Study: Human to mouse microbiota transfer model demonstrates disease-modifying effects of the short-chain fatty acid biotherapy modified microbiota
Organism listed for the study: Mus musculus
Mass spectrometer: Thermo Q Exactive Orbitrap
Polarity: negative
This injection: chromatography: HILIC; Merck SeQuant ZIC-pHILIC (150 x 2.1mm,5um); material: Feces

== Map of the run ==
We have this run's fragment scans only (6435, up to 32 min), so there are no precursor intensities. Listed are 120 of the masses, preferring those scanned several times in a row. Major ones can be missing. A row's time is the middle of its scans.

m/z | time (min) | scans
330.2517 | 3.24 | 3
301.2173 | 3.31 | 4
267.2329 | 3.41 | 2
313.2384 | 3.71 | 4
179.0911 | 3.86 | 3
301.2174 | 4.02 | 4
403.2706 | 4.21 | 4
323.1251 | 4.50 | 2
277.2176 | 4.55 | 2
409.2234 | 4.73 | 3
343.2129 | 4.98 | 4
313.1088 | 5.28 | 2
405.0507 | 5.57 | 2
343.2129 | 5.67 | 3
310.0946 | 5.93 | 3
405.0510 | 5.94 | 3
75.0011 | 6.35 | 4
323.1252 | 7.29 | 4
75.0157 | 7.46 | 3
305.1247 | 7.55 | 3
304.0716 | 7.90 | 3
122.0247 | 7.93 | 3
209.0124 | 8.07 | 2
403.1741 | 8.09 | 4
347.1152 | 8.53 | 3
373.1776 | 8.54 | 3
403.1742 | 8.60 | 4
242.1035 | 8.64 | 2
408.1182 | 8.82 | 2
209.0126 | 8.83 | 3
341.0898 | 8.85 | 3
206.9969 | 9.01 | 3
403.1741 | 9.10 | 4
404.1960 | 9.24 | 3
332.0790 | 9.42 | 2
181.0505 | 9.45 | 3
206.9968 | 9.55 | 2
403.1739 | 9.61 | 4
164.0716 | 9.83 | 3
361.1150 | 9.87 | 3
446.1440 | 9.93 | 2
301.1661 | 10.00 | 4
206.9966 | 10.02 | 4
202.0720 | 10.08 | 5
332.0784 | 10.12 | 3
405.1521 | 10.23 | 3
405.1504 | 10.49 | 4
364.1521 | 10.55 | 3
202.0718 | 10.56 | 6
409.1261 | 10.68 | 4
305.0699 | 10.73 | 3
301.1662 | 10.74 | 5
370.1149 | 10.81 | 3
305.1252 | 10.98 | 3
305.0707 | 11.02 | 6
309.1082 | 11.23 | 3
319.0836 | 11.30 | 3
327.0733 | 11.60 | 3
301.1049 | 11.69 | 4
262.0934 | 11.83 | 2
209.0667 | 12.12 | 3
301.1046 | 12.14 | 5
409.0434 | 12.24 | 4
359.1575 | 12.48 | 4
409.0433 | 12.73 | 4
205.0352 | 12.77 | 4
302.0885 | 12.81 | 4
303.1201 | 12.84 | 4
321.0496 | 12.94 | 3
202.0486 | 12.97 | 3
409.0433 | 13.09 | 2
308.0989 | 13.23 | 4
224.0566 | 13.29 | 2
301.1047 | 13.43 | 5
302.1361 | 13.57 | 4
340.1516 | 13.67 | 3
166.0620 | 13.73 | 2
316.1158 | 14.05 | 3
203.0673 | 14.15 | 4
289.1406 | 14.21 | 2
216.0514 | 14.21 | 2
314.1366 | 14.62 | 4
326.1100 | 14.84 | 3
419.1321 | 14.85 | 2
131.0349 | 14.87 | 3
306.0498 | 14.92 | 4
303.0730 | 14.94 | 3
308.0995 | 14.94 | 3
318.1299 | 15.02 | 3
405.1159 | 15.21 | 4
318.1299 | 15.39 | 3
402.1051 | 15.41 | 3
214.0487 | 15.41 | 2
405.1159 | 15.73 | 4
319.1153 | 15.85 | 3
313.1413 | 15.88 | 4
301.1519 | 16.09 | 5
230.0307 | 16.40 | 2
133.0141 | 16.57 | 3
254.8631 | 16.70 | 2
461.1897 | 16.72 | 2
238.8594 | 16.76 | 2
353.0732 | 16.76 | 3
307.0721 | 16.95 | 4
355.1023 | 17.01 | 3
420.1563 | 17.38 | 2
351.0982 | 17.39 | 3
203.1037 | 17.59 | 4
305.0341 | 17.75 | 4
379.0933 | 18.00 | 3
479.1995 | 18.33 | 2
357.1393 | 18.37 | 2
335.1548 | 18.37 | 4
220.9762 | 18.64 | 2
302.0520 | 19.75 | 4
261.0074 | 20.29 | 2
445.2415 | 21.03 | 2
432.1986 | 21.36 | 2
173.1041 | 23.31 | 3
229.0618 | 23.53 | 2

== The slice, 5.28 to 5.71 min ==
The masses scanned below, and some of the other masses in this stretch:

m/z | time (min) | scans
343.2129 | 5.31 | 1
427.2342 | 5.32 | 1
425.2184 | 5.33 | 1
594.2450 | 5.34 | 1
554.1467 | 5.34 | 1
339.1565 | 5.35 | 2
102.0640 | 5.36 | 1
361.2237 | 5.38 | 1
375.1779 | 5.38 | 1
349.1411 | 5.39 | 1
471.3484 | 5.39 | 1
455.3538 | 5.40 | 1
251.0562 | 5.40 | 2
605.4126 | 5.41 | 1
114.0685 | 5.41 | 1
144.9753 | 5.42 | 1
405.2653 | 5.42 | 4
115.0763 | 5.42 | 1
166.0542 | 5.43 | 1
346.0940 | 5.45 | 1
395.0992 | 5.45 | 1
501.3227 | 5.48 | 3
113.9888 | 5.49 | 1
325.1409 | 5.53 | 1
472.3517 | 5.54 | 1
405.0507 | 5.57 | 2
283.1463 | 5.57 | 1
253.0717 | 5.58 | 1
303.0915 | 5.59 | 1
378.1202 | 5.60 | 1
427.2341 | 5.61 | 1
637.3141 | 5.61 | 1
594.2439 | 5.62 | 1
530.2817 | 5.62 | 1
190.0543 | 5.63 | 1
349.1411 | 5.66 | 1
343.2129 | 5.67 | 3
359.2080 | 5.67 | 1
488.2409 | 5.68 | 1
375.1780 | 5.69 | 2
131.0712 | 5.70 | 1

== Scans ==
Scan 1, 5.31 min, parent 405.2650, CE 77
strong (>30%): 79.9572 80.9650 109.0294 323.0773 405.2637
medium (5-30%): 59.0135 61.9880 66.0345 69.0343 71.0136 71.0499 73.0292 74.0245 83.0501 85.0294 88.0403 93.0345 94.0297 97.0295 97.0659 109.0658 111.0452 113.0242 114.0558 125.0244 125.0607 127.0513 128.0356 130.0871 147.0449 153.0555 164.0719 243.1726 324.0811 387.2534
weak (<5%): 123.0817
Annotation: Low-mass fragments fit 153.0555 C8H9O3-, 130.0871 C6H12NO2-, 128.0356 C5H6NO3-, 127.0513 C5H7N2O2-, 125.0607 C7H9O2-, 125.0244 C6H5O3-, 123.0817 C8H11O-, 114.0558 C5H8NO2-, 113.0242 C5H5O3-, 111.0452 C6H7O2-, 109.0658 C7H9O-, 109.0294 C6H5O2-, 97.0659 C6H9O-, 97.0295 C5H5O2-, 94.0297 C5H4NO-, 93.0345 C6H5O-, 88.0403 C3H6NO2-, 85.0294 C4H5O2-, 83.0501 C5H7O-, 74.0245 C2H4NO2-, 73.0292 C3H5O2-, 71.0499 C4H7O-, 71.0136 C3H3O2-, 69.0343 C4H5O-, 66.0345 C4H4N-, 59.0135 C2H3O2-. No formula scored well. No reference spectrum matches. The spectrum may be mixed.

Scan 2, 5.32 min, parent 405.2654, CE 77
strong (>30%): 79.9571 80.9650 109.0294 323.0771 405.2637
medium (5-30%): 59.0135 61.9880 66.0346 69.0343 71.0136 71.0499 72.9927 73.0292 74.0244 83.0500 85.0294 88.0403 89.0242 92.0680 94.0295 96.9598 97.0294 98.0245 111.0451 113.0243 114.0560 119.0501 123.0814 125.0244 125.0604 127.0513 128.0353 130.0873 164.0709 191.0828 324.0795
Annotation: Low-mass fragments fit 130.0873 C6H12NO2-, 128.0353 C5H6NO3-, 127.0513 C5H7N2O2-, 125.0604 C7H9O2-, 125.0244 C6H5O3-, 123.0814 C8H11O-, 114.0560 C5H8NO2-, 113.0243 C5H5O3-, 111.0451 C6H7O2-, 109.0294 C6H5O2-, 98.0245 C4H4NO2-, 97.0294 C5H5O2-, 94.0295 C5H4NO-, 89.0242 C3H5O3-, 88.0403 C3H6NO2-, 85.0294 C4H5O2-, 83.0500 C5H7O-, 74.0244 C2H4NO2-, 73.0292 C3H5O2-, 72.9927 C2HO3-, 71.0499 C4H7O-, 71.0136 C3H3O2-, 69.0343 C4H5O-, 66.0346 C4H4N-, 59.0135 C2H3O2-. No formula scored well. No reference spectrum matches. The spectrum may be mixed.

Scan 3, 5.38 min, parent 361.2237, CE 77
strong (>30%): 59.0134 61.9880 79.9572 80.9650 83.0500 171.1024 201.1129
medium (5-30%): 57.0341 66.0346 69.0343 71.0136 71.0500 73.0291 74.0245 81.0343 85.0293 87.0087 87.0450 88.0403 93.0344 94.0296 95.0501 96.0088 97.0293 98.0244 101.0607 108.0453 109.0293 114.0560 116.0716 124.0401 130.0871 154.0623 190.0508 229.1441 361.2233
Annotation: Best ion formula, uncertain: C18H33O7-. Another ion of the same compound would help confirm this. Much of the strong signal is not assigned to this ion. The spectrum may be mixed.

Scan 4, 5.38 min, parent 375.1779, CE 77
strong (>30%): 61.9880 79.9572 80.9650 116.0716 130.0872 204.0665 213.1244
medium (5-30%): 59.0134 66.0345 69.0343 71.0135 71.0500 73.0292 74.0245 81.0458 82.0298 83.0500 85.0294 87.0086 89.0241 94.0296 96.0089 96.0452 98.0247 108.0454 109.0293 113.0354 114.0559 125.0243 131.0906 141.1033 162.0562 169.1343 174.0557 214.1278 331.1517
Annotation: Tentative formulas, best first: C17H31N2O3S2- 0.79. If C17H31N2O3S2-: fragments: 331.1517 C15H27N2O2S2-, 213.1244 C10H17N2O3-, 204.0665 C11H10NO3-, 174.0557 C10H8NO2-, 169.1343 C9H17N2O-, 162.0562 C9H8NO2-, 141.1033 C7H13N2O-, 130.0872 C6H12NO2-, 125.0243 C6H5O3-, 116.0716 C5H10NO2-, 114.0559 C5H8NO2-, 113.0354 C4H5N2O2-, 109.0293 C6H5O2-, 108.0454 C6H6NO-, 98.0247 C4H4NO2-, 96.0452 C5H6NO-, 96.0089 C4H2NO2-, 94.0296 C5H4NO-, 89.0241 C3H5O3-, 87.0086 C3H3O3-, 85.0294 C4H5O2-, 83.0500 C5H7O-, 82.0298 C4H4NO-, 81.0458 C4H5N2-, 80.9650 HO3S-, 74.0245 C2H4NO2-, 73.0292 C3H5O2-, 71.0500 C4H7O-, 71.0135 C3H3O2-, 69.0343 C4H5O-, 66.0345 C4H4N-, 59.0134 C2H3O2-. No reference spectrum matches. The spectrum may be mixed.

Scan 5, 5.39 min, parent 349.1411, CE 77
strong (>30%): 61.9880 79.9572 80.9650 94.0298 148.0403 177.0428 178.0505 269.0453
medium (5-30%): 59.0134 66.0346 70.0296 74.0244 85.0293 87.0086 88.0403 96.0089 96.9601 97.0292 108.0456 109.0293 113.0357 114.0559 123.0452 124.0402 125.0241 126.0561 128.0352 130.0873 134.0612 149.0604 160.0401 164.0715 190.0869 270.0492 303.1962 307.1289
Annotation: Low-mass fragments fit 130.0873 C6H12NO2-, 128.0352 C5H6NO3-, 126.0561 C6H8NO2-, 125.0241 C6H5O3-, 124.0402 C6H6NO2-, 123.0452 C7H7O2-, 114.0559 C5H8NO2-, 113.0357 C4H5N2O2-, 109.0293 C6H5O2-, 108.0456 C6H6NO-, 97.0292 C5H5O2-, 96.0089 C4H2NO2-, 94.0298 C5H4NO-, 88.0403 C3H6NO2-, 87.0086 C3H3O3-, 85.0293 C4H5O2-, 74.0244 C2H4NO2-, 70.0296 C3H4NO-, 66.0346 C4H4N-, 59.0134 C2H3O2-. Tentative formulas, best first: C17H21N2O6- 0.10. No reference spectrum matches. The spectrum may be mixed.

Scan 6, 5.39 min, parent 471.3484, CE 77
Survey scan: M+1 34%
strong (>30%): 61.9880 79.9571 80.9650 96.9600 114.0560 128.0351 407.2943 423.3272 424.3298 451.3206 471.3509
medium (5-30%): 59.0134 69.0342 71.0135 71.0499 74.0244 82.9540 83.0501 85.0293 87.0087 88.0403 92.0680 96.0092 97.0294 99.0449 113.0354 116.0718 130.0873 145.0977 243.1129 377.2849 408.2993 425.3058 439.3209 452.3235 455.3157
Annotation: Losses from the precursor: CH4O to 439.3209, C2H6O to 425.3058. Low-mass fragments fit 145.0977 C6H13N2O2-, 130.0873 C6H12NO2-, 128.0351 C5H6NO3-, 116.0718 C5H10NO2-, 114.0560 C5H8NO2-, 113.0354 C4H5N2O2-, 99.0449 C5H7O2-, 97.0294 C5H5O2-, 96.0092 C4H2NO2-, 88.0403 C3H6NO2-, 87.0087 C3H3O3-, 85.0293 C4H5O2-, 83.0501 C5H7O-, 74.0244 C2H4NO2-, 71.0499 C4H7O-, 71.0135 C3H3O2-, 69.0342 C4H5O-, 59.0134 C2H3O2-. No formula scored well. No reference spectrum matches.

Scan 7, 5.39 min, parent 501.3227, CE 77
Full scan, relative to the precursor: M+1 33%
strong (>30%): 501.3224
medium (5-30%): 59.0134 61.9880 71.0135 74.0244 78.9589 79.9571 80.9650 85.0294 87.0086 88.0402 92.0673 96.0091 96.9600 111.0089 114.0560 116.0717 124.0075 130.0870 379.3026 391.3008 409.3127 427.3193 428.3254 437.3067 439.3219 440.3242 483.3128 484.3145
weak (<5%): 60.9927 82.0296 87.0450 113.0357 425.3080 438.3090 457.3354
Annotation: The ion is C30H45O6-.

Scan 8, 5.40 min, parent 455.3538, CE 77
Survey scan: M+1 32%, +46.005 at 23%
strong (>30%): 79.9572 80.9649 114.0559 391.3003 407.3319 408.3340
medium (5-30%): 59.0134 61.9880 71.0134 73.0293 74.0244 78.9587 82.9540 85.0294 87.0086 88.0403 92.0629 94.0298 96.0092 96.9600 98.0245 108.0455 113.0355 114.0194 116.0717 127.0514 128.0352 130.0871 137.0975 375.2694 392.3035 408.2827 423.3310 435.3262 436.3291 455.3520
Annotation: The ion is C30H47O3-. Much of the strong signal is not assigned to this ion.

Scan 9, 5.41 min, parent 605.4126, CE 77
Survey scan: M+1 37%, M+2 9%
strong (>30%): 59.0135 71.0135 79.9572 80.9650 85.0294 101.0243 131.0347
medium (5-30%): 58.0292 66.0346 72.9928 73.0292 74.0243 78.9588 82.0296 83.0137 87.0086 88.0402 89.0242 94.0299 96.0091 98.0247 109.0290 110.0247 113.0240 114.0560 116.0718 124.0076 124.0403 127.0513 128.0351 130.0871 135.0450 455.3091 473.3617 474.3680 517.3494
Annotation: Low-mass fragments fit 131.0347 C5H7O4-, 130.0871 C6H12NO2-, 128.0351 C5H6NO3-, 127.0513 C5H7N2O2-, 124.0403 C6H6NO2-, 116.0718 C5H10NO2-, 114.0560 C5H8NO2-, 113.0240 C5H5O3-, 110.0247 C5H4NO2-, 101.0243 C4H5O3-, 98.0247 C4H4NO2-, 96.0091 C4H2NO2-, 94.0299 C5H4NO-, 89.0242 C3H5O3-, 88.0402 C3H6NO2-, 87.0086 C3H3O3-, 85.0294 C4H5O2-, 83.0137 C4H3O2-, 82.0296 C4H4NO-, 74.0243 C2H4NO2-, 73.0292 C3H5O2-, 72.9928 C2HO3-, 71.0135 C3H3O2-, 66.0346 C4H4N-, 59.0135 C2H3O2-, 58.0292 C2H4NO-. No formula scored well. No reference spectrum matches.

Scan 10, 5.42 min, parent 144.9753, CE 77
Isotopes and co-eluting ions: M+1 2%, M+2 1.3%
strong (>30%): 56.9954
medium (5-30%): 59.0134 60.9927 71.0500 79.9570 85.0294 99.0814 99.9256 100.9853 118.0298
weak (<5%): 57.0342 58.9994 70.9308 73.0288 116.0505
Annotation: No formula scored well. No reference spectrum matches.

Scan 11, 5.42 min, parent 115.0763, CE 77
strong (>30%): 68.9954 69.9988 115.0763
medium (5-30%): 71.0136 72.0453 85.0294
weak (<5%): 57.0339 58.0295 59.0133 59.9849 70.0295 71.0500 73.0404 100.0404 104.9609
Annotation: Ion C6H11O2-, likely [M-H]- of C6H12O2; structure open. Much of the strong signal is not assigned to this ion. The spectrum may be mixed.

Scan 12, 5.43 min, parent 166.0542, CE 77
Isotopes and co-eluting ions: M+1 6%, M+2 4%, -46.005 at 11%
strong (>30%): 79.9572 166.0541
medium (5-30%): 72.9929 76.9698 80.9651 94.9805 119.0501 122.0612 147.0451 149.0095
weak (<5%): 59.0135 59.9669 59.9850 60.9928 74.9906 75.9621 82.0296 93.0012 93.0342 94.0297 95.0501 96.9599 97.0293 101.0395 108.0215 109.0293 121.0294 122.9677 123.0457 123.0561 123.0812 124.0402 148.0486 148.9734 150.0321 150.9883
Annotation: Best ion formula, uncertain: C5H12NO3S-.
Assigned peaks: m/z 166.0541 C5H12NO3S- (precursor); m/z 94.9805 CH3O3S- loss of C4H9N; m/z 80.9651 HO3S- loss of C5H11N; m/z 76.9698 CHO2S- loss of C4H11NO; m/z 72.9929 C2HO3-

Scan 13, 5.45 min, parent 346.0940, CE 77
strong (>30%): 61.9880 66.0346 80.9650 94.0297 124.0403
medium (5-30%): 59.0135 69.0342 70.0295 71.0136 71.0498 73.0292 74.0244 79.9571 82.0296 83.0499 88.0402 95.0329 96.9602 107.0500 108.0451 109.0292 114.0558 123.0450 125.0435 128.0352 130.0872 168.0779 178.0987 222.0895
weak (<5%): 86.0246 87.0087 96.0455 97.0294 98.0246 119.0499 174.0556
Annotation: Low-mass fragments fit 168.0779 C7H10N3O2-, 130.0872 C6H12NO2-, 128.0352 C5H6NO3-, 124.0403 C6H6NO2-, 123.0450 C7H7O2-, 114.0558 C5H8NO2-, 109.0292 C6H5O2-, 108.0451 C6H6NO-, 107.0500 C7H7O-, 94.0297 C5H4NO-, 88.0402 C3H6NO2-, 83.0499 C5H7O-, 82.0296 C4H4NO-, 74.0244 C2H4NO2-, 73.0292 C3H5O2-, 71.0498 C4H7O-, 71.0136 C3H3O2-, 70.0295 C3H4NO-, 69.0342 C4H5O-, 66.0346 C4H4N-, 59.0135 C2H3O2-. No formula scored well. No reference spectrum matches. The spectrum may be mixed.

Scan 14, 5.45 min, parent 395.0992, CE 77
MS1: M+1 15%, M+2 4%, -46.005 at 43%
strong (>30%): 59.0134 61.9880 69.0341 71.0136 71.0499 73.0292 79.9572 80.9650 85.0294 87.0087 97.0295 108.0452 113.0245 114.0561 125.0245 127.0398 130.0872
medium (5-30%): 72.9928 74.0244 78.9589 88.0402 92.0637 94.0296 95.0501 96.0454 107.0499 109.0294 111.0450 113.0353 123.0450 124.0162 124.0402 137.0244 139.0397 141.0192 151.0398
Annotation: Tentative formulas, best first: C11H19N6O8S- 0.75. If C11H19N6O8S-: fragments: 141.0192 C6H5O4-, 139.0397 C7H7O3-, 137.0244 C7H5O3-, 130.0872 C6H12NO2-, 127.0398 C6H7O3-, 125.0245 C6H5O3-, 124.0402 C6H6NO2-, 123.0450 C7H7O2-, 114.0561 C5H8NO2-, 113.0353 C4H5N2O2-, 113.0245 C5H5O3-, 111.0450 C6H7O2-, 109.0294 C6H5O2-, 108.0452 C6H6NO-, 107.0499 C7H7O-, 97.0295 C5H5O2-, 96.0454 C5H6NO-, 95.0501 C6H7O-, 94.0296 C5H4NO-, 88.0402 C3H6NO2-, 87.0087 C3H3O3-, 85.0294 C4H5O2-, 80.9650 HO3S-, 74.0244 C2H4NO2-, 73.0292 C3H5O2-, 72.9928 C2HO3-, 71.0499 C4H7O-, 71.0136 C3H3O2-, 69.0341 C4H5O-, 59.0134 C2H3O2-. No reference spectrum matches.

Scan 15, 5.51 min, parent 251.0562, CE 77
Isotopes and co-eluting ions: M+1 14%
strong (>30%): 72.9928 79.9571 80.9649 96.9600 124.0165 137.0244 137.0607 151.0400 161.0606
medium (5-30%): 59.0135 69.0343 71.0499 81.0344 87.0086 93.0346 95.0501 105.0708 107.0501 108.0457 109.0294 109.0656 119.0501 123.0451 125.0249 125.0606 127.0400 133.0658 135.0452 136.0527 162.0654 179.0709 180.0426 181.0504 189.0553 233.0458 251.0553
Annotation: Ion C12H11O6-, likely [M-H]- of C12H12O6; structure open.
Assigned peaks: m/z 251.0553 C12H11O6- (precursor); m/z 233.0458 C12H9O5- loss of H2O; m/z 189.0553 C11H9O3- loss of CH2O3; m/z 181.0504 C9H9O4- loss of C3H2O2; m/z 180.0426 C9H8O4-•; m/z 179.0709 C10H11O3- loss of C2O3; m/z 161.0606 C10H9O2- loss of C2H2O4; m/z 151.0400 C8H7O3-; m/z 137.0607 C8H9O2-; m/z 137.0244 C7H5O3-; m/z 136.0527 C8H8O2-•; m/z 135.0452 C8H7O2-; m/z 133.0658 C9H9O-; m/z 127.0400 C6H7O3-; m/z 125.0249 C6H5O3-; m/z 124.0165 C6H4O3-•; m/z 123.0451 C7H7O2-; m/z 119.0501 C8H7O-; m/z 109.0294 C6H5O2-; m/z 107.0501 C7H7O-; m/z 105.0708 C8H9-; m/z 95.0501 C6H7O-; m/z 93.0346 C6H5O-; m/z 87.0086 C3H3O3-; m/z 81.0344 C5H5O-; m/z 72.9928 C2HO3-; m/z 71.0499 C4H7O-; m/z 69.0343 C4H5O-; m/z 59.0135 C2H3O2-

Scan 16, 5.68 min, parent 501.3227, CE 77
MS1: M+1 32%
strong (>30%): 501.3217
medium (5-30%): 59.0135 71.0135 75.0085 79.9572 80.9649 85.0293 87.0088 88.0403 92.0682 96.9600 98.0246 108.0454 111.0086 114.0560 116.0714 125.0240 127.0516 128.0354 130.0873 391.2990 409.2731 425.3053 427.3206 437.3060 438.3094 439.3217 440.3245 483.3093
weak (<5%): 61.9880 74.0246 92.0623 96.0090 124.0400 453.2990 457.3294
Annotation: The ion is C30H45O6-.

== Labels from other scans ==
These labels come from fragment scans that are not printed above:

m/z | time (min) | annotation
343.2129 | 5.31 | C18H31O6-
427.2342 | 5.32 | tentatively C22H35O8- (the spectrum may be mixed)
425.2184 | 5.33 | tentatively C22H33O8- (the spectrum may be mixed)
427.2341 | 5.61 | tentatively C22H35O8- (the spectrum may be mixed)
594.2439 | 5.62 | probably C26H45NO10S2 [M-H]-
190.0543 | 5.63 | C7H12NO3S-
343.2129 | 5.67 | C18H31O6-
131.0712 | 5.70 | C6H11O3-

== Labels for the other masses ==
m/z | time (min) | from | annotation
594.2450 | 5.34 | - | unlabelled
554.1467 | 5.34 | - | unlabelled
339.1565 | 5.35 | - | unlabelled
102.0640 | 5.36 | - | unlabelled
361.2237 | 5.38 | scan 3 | tentatively C18H33O7- (the spectrum may be mixed)
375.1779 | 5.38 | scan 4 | unlabelled
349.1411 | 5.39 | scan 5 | unlabelled
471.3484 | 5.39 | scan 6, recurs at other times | unlabelled (perhaps background, or a peak's tail)
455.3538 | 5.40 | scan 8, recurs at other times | probably C30H47O3- (the spectrum may be mixed) (perhaps background, or a peak's tail)
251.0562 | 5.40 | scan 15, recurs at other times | probably C12H12O6 [M-H]- (perhaps background, or a peak's tail)
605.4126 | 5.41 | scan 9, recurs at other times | unlabelled (perhaps background, or a peak's tail)
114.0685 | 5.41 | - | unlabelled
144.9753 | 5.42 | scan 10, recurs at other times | unlabelled (perhaps background, or a peak's tail)
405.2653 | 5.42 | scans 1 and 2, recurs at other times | unlabelled (perhaps background, or a peak's tail)
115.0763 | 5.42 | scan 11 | probably C6H12O2 [M-H]- (the spectrum may be mixed)
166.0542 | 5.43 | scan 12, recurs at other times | tentatively C5H12NO3S- (perhaps background, or a peak's tail)
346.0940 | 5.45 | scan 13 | unlabelled
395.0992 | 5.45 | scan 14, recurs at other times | unlabelled (perhaps background, or a peak's tail)
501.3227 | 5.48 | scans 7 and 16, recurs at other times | probably C30H45O6- (perhaps background, or a peak's tail)
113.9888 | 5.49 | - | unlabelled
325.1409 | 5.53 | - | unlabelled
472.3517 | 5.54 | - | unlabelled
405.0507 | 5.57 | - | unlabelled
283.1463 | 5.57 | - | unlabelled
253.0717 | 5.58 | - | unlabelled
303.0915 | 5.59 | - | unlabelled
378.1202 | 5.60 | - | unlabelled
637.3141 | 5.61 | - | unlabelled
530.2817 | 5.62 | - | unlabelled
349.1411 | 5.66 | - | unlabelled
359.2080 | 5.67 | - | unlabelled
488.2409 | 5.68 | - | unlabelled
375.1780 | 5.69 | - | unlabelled